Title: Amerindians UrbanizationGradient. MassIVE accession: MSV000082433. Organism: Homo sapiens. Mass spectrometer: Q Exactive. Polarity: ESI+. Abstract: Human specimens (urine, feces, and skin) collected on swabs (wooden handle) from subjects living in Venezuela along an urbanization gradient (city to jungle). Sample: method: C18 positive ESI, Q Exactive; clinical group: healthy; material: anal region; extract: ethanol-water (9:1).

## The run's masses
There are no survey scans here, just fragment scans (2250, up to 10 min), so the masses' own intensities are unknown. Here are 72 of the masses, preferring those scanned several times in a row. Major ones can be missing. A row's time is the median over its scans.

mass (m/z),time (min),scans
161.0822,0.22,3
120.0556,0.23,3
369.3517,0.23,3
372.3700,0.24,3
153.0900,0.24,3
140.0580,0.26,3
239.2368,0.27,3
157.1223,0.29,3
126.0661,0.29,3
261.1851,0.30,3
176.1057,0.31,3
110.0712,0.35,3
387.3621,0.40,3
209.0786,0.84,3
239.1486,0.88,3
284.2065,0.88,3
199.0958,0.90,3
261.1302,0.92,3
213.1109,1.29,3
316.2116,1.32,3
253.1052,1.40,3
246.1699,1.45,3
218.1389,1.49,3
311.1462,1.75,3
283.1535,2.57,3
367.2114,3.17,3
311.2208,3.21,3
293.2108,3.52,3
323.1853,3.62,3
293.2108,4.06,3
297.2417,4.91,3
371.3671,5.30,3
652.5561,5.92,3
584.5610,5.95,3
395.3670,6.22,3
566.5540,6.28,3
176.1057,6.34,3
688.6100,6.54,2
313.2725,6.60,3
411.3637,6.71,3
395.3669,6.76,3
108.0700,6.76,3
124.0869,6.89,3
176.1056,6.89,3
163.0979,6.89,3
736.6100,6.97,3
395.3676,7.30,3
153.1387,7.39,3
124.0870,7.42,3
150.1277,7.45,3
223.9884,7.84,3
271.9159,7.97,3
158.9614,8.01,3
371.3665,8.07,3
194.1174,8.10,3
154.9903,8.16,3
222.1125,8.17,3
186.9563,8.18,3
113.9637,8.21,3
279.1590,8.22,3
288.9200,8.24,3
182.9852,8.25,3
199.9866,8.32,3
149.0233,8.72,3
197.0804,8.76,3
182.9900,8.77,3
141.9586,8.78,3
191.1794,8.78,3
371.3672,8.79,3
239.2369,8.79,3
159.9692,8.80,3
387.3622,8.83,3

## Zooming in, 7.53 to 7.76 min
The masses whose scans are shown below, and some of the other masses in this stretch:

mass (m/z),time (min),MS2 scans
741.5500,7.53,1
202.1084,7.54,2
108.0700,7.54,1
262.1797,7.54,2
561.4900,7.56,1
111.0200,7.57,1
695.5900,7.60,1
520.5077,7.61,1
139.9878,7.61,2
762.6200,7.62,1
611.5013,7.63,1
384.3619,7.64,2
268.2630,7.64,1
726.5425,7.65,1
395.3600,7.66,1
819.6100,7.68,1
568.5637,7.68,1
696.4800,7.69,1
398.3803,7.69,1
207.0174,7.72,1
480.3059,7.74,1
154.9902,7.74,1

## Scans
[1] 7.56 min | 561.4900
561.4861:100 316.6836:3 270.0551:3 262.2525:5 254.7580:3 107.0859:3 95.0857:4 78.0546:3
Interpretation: Tentative composition C36H65O4+. A better scan would help confirm this.

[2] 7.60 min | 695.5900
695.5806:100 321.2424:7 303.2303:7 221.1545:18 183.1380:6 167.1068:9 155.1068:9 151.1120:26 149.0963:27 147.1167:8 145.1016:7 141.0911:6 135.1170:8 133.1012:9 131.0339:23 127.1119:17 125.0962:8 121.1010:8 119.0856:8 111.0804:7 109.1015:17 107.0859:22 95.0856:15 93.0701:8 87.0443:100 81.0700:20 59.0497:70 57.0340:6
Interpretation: Low-mass fragments fit 147.1167 C11H15+, 145.1016 C11H13+, 135.1170 C10H15+, 119.0856 C9H11+, 109.1015 C8H13+, 107.0859 C8H11+, 95.0856 C7H11+, 93.0701 C7H9+, 87.0443 C4H7O2+, 81.0700 C6H9+, 59.0497 C3H7O+, 57.0340 C3H5O+.

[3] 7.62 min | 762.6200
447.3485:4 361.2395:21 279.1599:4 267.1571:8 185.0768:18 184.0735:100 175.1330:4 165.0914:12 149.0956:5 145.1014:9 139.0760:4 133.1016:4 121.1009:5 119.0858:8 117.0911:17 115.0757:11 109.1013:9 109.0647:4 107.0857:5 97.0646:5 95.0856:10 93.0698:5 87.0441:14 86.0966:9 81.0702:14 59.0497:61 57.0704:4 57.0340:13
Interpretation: Low-mass fragments fit 145.1014 C11H13+, 119.0858 C9H11+, 109.1013 C8H13+, 95.0856 C7H11+, 93.0698 C7H9+, 87.0441 C4H7O2+, 86.0966 C5H12N+, 81.0702 C6H9+, 59.0497 C3H7O+, 57.0340 C3H5O+.

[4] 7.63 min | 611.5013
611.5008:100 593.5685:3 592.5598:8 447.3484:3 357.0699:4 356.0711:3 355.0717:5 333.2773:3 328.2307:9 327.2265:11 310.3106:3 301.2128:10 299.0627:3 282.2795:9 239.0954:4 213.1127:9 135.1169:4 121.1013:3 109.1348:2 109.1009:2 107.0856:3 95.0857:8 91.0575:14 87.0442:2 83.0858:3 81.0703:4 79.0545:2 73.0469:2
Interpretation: Composition C38H68NaO4+; not identified further. Another ion of the same compound would help confirm this.

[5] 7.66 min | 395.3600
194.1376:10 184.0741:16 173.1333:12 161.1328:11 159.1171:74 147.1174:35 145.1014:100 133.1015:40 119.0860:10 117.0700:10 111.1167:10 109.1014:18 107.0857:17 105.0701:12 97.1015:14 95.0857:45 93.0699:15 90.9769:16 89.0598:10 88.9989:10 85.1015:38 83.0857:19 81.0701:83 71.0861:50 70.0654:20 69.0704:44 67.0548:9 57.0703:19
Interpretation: Low-mass fragments fit 173.1333 C13H17+, 161.1328 C12H17+, 159.1171 C12H15+, 147.1174 C11H15+, 145.1014 C11H13+, 119.0860 C9H11+, 117.0700 C9H9+, 111.1167 C8H15+, 109.1014 C8H13+, 107.0857 C8H11+, 105.0701 C8H9+, 97.1015 C7H13+, 95.0857 C7H11+, 93.0699 C7H9+, 89.0598 C4H9O2+, 85.1015 C6H13+, 83.0857 C6H11+, 81.0701 C6H9+, 71.0861 C5H11+, 70.0654 C4H8N+, 69.0704 C5H9+, 67.0548 C5H7+, 57.0703 C4H9+. Commonly read as 70.0654 (proline immonium), though other structures fit.

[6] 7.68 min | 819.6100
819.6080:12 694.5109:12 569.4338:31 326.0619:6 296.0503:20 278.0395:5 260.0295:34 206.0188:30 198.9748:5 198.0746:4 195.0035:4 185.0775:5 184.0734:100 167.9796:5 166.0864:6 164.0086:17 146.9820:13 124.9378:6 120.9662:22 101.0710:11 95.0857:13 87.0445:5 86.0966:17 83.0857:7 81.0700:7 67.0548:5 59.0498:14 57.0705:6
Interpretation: A weak lead: PC O-40:7, C48H84NO7P, [M+H]+. What was isolated is the M+1 isotope of that ion.

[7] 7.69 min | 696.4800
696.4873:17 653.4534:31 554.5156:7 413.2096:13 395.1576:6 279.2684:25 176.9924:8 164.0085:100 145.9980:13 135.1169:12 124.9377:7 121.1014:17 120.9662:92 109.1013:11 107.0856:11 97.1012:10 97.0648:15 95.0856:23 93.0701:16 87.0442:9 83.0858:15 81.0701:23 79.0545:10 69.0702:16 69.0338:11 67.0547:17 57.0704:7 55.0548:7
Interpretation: Low-mass fragments fit 135.1169 C10H15+, 109.1013 C8H13+, 107.0856 C8H11+, 97.1012 C7H13+, 95.0856 C7H11+, 93.0701 C7H9+, 87.0442 C4H7O2+, 83.0858 C6H11+, 81.0701 C6H9+, 79.0545 C6H7+, 69.0702 C5H9+, 69.0338 C4H5O+, 67.0547 C5H7+, 57.0704 C4H9+, 55.0548 C4H7+.

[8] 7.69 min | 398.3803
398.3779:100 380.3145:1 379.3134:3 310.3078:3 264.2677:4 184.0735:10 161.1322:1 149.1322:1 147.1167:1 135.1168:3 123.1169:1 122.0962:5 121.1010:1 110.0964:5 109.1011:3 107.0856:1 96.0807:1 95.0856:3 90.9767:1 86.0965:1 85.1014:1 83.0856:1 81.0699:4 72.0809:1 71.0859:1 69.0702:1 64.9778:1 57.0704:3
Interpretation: Low-mass fragments fit 161.1322 C12H17+, 149.1322 C11H17+, 147.1167 C11H15+, 135.1168 C10H15+, 123.1169 C9H15+, 122.0962 C8H12N+, 110.0964 C7H12N+, 109.1011 C8H13+, 107.0856 C8H11+, 96.0807 C6H10N+, 95.0856 C7H11+, 86.0965 C5H12N+, 85.1014 C6H13+, 83.0856 C6H11+, 81.0699 C6H9+, 72.0809 C4H10N+, 71.0859 C5H11+, 69.0702 C5H9+, 57.0704 C4H9+.

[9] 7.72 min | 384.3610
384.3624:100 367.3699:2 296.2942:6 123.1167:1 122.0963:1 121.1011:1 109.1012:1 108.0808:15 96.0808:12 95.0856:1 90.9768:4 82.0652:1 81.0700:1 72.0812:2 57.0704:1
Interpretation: Ion C27H46N+, likely [M+H]+ of C27H45N; structure open. Likely class: Steroids and steroid derivatives.
Structure candidates for C27H45N [M+H]+, most likely first:
CC(C)CCCC(C)C1CCC2C3CCC4=CC(=N)CCC4(C)C3CCC12C (in silico) 0.18
other 0.82
Peak formulas, by exact mass:
57.0704 = C4H9+
72.0812 = C4H10N+
81.0700 = C6H9+
82.0652 = C5H8N+
95.0856 = C7H11+
96.0808 = C6H10N+
108.0808 = C7H10N+
109.1012 = C8H13+
122.0963 = C8H12N+
123.1167 = C9H15+
384.3624 = C27H46N+ precursor

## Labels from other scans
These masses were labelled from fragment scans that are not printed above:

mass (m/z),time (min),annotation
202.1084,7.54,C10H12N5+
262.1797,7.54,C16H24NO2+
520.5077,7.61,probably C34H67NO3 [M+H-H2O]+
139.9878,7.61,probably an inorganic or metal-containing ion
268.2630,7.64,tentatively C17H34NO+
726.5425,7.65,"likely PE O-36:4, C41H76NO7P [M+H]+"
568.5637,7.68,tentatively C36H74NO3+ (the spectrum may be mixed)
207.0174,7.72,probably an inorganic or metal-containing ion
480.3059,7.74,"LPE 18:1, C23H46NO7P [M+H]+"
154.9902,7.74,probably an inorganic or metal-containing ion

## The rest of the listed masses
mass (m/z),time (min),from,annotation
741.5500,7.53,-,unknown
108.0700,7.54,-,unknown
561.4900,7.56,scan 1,tentatively C36H65O4+
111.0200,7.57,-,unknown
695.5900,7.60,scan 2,unknown
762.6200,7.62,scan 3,unknown
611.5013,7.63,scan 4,probably C38H68NaO4+
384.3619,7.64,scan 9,probably C27H45N [M+H]+
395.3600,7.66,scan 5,unknown
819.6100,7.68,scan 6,perhaps an isotope peak of C48H85NO7P+
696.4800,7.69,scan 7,unknown
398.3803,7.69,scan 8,unknown